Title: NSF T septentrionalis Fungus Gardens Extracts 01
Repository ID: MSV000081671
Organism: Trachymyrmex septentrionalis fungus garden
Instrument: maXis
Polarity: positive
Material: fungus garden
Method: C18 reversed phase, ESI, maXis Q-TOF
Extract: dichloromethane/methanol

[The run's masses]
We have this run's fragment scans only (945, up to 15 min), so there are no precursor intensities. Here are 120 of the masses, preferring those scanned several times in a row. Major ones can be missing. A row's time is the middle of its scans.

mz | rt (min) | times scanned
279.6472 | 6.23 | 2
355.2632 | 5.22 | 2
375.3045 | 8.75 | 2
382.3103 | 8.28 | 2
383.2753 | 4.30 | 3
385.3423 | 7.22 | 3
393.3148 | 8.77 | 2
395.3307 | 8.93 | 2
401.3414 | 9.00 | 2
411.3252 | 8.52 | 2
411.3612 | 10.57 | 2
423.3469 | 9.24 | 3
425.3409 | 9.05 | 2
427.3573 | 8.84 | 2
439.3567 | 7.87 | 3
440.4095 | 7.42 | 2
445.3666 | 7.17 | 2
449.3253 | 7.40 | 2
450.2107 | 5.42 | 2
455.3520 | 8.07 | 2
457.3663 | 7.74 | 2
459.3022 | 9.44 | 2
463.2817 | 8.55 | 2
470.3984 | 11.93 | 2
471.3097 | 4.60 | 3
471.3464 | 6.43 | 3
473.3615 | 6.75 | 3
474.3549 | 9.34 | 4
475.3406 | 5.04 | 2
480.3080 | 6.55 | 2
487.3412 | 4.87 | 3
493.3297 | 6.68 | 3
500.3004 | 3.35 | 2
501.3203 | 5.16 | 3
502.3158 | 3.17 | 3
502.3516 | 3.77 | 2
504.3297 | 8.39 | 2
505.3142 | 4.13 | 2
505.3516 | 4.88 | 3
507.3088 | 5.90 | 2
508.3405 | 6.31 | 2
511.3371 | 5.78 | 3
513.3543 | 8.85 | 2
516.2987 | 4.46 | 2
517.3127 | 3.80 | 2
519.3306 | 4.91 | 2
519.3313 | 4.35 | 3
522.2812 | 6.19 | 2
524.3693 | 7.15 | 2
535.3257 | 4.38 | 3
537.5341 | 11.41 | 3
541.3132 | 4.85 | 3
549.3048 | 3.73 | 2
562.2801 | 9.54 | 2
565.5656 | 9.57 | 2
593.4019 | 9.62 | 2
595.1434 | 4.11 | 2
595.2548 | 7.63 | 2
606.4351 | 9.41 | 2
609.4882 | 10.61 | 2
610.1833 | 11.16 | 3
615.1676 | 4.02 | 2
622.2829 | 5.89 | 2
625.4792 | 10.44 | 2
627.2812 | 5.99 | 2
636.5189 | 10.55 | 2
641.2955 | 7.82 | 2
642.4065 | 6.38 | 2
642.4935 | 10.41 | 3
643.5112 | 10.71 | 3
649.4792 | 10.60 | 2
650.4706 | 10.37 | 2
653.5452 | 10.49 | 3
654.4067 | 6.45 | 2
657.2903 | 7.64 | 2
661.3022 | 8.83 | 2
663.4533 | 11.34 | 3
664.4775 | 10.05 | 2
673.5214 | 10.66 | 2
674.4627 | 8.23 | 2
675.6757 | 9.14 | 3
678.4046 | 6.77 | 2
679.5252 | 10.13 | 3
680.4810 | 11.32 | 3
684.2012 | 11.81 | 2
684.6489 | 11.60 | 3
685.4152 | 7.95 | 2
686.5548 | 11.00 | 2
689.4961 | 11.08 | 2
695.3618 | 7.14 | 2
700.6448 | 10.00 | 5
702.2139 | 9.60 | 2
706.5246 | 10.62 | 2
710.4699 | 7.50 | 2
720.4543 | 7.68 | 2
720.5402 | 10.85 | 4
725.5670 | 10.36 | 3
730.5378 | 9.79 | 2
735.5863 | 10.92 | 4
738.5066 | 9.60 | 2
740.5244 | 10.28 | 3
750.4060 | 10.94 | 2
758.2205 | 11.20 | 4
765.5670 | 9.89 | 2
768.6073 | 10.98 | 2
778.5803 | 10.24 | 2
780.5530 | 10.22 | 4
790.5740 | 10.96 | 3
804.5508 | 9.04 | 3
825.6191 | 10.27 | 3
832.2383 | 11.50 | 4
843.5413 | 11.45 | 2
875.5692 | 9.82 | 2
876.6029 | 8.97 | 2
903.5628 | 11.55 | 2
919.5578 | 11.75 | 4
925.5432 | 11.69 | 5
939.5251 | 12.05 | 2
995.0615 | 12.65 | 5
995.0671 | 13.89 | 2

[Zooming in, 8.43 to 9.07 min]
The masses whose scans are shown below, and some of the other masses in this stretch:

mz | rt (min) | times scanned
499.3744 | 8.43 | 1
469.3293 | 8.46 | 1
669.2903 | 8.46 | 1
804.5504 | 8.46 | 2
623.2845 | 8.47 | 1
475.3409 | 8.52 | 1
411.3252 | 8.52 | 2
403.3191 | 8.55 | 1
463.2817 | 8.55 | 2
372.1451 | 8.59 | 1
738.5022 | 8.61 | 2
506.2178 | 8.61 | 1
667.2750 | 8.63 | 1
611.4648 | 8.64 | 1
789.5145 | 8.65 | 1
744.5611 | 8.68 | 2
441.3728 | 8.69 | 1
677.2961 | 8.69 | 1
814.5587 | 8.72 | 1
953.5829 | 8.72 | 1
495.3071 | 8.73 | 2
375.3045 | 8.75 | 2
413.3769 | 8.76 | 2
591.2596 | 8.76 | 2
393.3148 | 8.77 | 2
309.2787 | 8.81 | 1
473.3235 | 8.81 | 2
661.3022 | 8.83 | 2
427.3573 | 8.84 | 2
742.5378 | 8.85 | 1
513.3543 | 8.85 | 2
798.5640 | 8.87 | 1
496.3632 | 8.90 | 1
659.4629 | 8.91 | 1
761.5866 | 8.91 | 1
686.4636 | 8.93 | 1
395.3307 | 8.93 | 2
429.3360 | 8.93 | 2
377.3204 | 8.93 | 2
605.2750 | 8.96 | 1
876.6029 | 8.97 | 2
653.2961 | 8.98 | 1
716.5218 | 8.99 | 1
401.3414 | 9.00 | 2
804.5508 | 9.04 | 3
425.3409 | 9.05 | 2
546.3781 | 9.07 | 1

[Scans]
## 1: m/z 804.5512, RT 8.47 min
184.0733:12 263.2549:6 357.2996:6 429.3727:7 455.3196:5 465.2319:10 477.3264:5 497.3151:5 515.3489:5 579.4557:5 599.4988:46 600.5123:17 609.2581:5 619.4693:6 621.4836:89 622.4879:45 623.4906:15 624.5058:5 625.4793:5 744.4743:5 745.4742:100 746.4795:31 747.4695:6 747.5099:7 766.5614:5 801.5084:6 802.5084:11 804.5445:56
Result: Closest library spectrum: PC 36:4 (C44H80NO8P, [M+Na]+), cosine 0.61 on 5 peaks; too weak to name it.

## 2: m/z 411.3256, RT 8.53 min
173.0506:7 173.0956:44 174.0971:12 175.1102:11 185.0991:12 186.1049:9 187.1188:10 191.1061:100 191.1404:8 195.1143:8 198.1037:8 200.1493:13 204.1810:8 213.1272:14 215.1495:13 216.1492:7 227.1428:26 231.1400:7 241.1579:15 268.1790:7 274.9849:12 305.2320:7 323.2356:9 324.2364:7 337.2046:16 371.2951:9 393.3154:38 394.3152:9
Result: The ion is C28H43O2+. Likely class: Steroids and steroid derivatives.
Peaks:
- 173.0956: C12H13O+
- 191.1061: C12H15O2+
- 213.1272: C15H17O+
- 227.1428: C16H19O+
- 241.1579: C17H21O+
- 323.2356: C23H31O+
- 371.2951: C25H39O2+
- 393.3154: C28H41O+

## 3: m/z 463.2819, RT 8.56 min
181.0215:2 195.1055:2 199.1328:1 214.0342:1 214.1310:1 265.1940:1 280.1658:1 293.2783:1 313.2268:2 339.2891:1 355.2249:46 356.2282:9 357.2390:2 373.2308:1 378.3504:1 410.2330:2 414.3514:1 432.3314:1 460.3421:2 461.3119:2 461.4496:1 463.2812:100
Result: Tentative composition C28H40NaO4+. This scan alone may not settle the call.
Peaks:
- 357.2390: C21H34NaO3+
- 463.2812: C28H40NaO4+ precursor
Structure candidates for C28H40O4 [M+Na]+, most likely first:
- 15% Jiangxienone, CC(C)C(C)C=CC(C)C1CCC2C(=CC(=O)OC3(C)CCC=CC3=O)C(=O)CCC21C
- 85% not listed

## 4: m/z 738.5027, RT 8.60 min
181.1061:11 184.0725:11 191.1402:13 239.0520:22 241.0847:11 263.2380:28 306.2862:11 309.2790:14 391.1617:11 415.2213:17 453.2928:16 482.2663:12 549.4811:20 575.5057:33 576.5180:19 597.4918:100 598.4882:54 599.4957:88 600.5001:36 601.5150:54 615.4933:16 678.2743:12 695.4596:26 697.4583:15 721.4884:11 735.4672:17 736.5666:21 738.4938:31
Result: Tentative composition C39H74NNaO8P+.

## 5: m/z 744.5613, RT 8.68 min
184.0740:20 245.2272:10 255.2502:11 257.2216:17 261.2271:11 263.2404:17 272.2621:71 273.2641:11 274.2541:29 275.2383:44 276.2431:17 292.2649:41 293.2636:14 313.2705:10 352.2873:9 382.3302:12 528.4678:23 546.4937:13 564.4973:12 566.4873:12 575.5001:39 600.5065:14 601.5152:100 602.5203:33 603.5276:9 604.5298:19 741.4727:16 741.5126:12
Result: Tentative composition C41H78NO10+. This scan alone may not settle the call.

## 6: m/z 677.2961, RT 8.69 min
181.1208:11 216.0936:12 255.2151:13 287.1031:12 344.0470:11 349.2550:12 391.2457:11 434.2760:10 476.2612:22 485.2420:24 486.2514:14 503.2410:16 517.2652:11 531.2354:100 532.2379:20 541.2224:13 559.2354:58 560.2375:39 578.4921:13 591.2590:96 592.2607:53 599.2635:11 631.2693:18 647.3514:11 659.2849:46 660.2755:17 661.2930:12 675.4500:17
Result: Tentative composition C39H41N4O7+.
Peaks:
- 181.1208: C9H15N3O+•
- 216.0936: C17H12+•
- 287.1031: C15H15N2O4+
- 485.2420: C30H33N2O4+
- 559.2354: C34H31N4O4+
- 560.2375: C31H34N3O7+
- 591.2590: C35H35N4O5+
- 599.2635: C37H35N4O4+
- 631.2693: C38H37N3O6+•
- 659.2849: C39H39N4O6+

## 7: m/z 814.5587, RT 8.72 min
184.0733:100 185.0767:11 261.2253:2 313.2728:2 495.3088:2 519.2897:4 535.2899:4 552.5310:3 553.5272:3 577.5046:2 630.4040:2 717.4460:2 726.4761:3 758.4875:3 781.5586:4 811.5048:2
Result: The ion is C44H81NO10P+. Likely class: Glycerophospholipids.
Peaks:
- 184.0733: C5H15NO4P+

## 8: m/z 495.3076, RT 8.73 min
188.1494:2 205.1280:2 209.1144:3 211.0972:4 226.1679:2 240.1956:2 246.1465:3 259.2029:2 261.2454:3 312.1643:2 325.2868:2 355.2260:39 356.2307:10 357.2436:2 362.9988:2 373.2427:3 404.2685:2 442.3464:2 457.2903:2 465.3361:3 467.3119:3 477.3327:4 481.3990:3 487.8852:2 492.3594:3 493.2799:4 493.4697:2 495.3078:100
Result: Ion C29H44NaO5+, likely [M+Na]+ of C29H44O5; structure open. This scan alone may not settle the call.
Peaks:
- 209.1144: C10H18NaO3+
- 211.0972: C11H15O4+
- 259.2029: C16H28NaO+
- 355.2260: C23H31O3+
- 357.2436: C23H33O3+
- 457.2903: C26H42NaO5+
- 467.3119: C28H44NaO4+
- 495.3078: C29H44NaO5+ precursor

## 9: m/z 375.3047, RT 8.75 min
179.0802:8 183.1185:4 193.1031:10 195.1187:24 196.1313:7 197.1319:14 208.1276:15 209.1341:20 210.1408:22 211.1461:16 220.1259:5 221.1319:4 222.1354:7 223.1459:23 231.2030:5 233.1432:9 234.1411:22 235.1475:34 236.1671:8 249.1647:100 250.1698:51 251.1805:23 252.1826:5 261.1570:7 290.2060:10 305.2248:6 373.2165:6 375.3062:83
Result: Tentative composition C28H39+. This scan alone may not settle the call.
Peaks:
- 197.1319: C15H17+
- 210.1408: C16H18+•
- 221.1319: C17H17+
- 234.1411: C18H18+•
- 235.1475: C18H19+
- 249.1647: C19H21+
- 305.2248: C23H29+
- 375.3062: C28H39+ precursor

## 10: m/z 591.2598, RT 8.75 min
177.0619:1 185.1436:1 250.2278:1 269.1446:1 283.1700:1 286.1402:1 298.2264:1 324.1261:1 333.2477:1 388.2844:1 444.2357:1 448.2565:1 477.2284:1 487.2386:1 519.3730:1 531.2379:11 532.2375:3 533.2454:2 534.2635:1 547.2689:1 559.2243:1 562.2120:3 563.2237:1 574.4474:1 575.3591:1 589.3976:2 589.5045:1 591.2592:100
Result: Tentative composition C35H35N4O5+.
Peaks:
- 177.0619: C4H9N4O4+
- 283.1700: C19H23O2+
- 286.1402: C12H20N3O5+
- 477.2284: C30H29N4O2+
- 487.2386: C33H31N2O2+
- 531.2379: C33H31N4O3+
- 532.2375: C34H32N2O4+•
- 533.2454: C34H33N2O4+
- 547.2689: C34H35N4O3+
- 591.2592: C35H35N4O5+ precursor

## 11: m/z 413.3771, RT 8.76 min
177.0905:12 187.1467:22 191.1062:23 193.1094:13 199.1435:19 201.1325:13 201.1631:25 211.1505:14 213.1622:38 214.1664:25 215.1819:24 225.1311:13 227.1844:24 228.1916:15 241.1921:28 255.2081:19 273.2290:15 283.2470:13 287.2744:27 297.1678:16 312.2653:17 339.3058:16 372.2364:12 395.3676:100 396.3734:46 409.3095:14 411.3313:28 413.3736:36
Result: The ion is C29H49O+. Much of the strong signal is not assigned to this ion.

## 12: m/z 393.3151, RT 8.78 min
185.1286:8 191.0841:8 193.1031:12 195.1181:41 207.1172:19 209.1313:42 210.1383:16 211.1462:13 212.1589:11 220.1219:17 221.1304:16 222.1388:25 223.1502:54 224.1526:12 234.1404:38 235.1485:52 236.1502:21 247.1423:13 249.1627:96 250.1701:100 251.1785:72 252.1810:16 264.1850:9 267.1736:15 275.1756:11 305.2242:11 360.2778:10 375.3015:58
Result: Tentative composition C28H41O+. This scan alone may not settle the call.

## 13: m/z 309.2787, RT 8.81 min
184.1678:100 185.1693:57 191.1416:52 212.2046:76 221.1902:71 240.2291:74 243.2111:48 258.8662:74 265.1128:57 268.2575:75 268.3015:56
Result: Tentative composition C20H37O2+. Much of the strong signal is not assigned to this ion.

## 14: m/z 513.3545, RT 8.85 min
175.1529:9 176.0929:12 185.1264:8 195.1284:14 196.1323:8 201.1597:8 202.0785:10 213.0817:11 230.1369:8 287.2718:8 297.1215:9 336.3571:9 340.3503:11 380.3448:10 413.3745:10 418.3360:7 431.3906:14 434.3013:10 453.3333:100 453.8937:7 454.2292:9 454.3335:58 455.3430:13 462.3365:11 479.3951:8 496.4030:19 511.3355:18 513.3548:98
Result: Tentative composition C30H50NaO5+.

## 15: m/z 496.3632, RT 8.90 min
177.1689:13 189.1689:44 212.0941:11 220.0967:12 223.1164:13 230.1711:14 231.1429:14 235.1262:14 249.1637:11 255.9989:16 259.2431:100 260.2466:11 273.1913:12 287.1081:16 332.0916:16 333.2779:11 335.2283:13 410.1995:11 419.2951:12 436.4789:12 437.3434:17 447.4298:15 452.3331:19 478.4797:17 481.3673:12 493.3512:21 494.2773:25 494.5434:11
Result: Tentative composition C28H50NO6+. Much of the strong signal is not assigned to this ion.

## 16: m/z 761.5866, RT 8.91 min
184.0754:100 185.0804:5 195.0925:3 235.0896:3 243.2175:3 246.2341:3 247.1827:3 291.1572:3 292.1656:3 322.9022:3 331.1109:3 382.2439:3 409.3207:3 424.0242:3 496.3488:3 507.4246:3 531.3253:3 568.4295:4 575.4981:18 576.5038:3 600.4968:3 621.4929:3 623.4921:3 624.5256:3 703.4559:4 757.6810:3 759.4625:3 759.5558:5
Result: A weak lead: PC 34:1, C42H82NO8P, [M+H]+. What was isolated is the M+1 isotope of that ion.

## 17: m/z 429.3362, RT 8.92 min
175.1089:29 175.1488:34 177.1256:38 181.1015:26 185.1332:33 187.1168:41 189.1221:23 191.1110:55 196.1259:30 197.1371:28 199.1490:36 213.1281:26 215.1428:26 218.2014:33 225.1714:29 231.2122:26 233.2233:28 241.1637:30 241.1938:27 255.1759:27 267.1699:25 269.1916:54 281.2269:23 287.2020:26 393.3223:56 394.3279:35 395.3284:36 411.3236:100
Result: The ion is C28H45O3+.

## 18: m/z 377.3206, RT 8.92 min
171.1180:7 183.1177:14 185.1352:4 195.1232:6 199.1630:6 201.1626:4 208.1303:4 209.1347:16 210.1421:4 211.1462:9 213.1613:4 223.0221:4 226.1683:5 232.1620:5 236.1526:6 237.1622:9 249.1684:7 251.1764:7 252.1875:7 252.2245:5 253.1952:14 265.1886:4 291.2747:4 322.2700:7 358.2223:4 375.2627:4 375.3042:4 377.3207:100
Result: Tentative composition C28H41+. This scan alone may not settle the call.

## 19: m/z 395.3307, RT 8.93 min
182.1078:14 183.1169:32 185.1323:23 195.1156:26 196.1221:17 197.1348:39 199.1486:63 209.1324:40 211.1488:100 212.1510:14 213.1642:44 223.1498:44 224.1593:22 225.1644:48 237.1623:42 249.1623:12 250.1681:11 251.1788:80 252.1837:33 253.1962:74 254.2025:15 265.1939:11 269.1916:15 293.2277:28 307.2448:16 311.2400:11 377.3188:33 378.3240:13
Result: The ion is C28H43O+.
Peaks:
- 183.1169: C14H15+
- 185.1323: C14H17+
- 199.1486: C15H19+
- 209.1324: C16H17+
- 211.1488: C16H19+
- 213.1642: C16H21+
- 225.1644: C17H21+
- 251.1788: C19H23+
- 254.2025: C19H26+•
- 265.1939: C20H25+
- 377.3188: C28H41+
Structure candidates for C28H42O [M+H]+, most likely first:
- 11% CC(C)C(C)C=CC(C)C1CC=C2C3=C(CCC21C)C1(C)CCC(O)CC1=CC3
- 89% not listed

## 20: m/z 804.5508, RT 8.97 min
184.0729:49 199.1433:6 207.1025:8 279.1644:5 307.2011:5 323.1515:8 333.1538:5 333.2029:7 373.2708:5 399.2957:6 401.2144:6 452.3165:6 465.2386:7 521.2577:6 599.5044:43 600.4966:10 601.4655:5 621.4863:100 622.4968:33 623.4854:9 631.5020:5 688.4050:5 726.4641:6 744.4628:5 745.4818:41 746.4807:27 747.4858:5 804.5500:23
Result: Ion C44H80NNaO8P+, likely [M+Na]+ of C44H80NO8P; structure open. Likely class: Glycerophospholipids. This scan alone may not settle the call.
Peaks:
- 333.2029: C18H30NaO4+
- 373.2708: C22H38NaO3+
- 599.5044: C39H67O4+
- 804.5500: C44H80NNaO8P+ precursor

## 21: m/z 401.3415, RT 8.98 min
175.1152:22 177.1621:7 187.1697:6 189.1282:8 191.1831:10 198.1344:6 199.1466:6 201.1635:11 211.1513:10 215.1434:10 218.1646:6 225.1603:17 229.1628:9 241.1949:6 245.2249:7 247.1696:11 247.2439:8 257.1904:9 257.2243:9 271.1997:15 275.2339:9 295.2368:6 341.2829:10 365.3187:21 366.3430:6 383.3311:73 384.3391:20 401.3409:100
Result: The ion is C27H45O2+. Likely class: Steroids and steroid derivatives.
Peaks:
- 187.1697: C11H23O2+
- 189.1282: C13H17O+
- 201.1635: C15H21+
- 215.1434: C15H19O+
- 241.1949: C18H25+
- 247.1696: C16H23O2+
- 257.1904: C18H25O+
- 341.2829: C24H37O+
- 365.3187: C27H41+
- 383.3311: C27H43O+
- 384.3391: C27H44O+•
- 401.3409: C27H45O2+ precursor
Structure candidates for C27H44O2 [M+H]+, most likely first:
- 46% alfacalcidol, C=C1C(=CC=C2CCCC3(C)C2CCC3C(C)CCCC(C)C)CC(O)CC1O
- 12% Calcidiol, C=C1CCC(O)CC1=CC=C1CCCC2(C)C1CCC2C(C)CCCC(C)(C)O
- 9% cholesta-5,7-dien-3beta,25-diol, CC(CCCC(C)(C)O)C1CCC2C3=CC=C4CC(O)CCC4(C)C3CCC21C
- 33% not listed

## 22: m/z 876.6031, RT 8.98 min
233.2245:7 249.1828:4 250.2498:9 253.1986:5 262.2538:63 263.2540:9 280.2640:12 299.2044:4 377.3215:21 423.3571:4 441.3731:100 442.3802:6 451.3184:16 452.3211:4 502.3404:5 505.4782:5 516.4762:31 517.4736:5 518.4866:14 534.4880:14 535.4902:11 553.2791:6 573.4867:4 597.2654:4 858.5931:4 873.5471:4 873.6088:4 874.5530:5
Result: A weak lead: Hex2Cer 34:2;O3, C46H85NO14, [M+H]+. This scan alone may not settle the call.
Peaks:
- 262.2538: C18H32N+
- 280.2640: C18H34NO+
- 377.3215: C28H41+
- 441.3731: C30H49O2+
- 451.3184: C30H43O3+
- 516.4762: C34H62NO2+
- 534.4880: C34H64NO3+
- 573.4867: C37H65O4+
- 858.5931: C46H84NO13+

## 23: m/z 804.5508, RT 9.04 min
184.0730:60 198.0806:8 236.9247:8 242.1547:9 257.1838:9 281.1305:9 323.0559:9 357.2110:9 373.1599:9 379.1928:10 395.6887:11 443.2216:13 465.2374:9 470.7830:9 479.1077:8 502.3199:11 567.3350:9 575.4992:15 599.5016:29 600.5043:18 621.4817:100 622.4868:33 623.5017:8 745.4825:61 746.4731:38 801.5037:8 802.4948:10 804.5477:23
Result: A weak lead: PC 36:4, C44H80NO8P, [M+Na]+.
Peaks:
- 242.1547: C16H20NO+
- 502.3199: C28H48NaO4P+•
- 575.4992: C35H68NaO4+
- 746.4731: C40H70NNaO8P+
- 804.5477: C44H80NNaO8P+ precursor

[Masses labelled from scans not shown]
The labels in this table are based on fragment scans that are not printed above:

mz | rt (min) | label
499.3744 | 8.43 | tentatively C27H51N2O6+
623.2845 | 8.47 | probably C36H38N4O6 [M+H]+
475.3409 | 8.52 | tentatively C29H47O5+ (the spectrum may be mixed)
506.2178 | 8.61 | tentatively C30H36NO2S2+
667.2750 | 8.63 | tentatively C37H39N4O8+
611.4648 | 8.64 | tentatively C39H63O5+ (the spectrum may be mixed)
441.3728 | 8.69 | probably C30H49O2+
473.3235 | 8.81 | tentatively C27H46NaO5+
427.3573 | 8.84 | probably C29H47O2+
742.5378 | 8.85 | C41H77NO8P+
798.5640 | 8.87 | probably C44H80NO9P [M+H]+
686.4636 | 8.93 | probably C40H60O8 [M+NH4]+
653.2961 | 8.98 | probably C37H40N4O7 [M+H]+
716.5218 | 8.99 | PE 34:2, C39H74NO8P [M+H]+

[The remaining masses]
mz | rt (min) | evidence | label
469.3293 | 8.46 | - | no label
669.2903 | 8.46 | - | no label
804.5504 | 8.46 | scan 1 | no label
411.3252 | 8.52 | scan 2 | C28H43O2+
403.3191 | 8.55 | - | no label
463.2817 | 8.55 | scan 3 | tentatively C28H40NaO4+
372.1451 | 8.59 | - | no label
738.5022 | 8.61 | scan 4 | tentatively C39H74NNaO8P+
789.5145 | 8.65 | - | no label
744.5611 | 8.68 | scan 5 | tentatively C41H78NO10+
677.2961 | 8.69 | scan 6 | tentatively C39H41N4O7+
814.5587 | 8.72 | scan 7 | C44H81NO10P+
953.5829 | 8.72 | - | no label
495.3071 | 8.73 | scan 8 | probably C29H44O5 [M+Na]+
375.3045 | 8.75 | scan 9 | tentatively C28H39+
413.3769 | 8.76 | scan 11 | probably C29H49O+ (the spectrum may be mixed)
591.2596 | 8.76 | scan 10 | tentatively C35H35N4O5+
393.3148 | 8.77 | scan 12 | tentatively C28H41O+
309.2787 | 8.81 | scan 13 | tentatively C20H37O2+ (the spectrum may be mixed)
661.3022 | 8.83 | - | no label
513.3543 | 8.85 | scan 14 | tentatively C30H50NaO5+
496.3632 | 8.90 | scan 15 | tentatively C28H50NO6+ (the spectrum may be mixed)
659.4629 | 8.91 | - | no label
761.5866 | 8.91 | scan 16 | perhaps an isotope peak of C42H83NO8P+
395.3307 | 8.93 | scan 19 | C28H43O+
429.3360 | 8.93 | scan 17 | probably C28H45O3+
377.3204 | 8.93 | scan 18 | tentatively C28H41+
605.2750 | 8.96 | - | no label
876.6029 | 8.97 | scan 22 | tentatively Hex2Cer 34:2;O3, C46H85NO14 [M+H]+
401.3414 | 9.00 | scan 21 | C27H45O2+
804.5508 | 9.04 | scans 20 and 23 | tentatively PC 36:4, C44H80NO8P [M+Na]+
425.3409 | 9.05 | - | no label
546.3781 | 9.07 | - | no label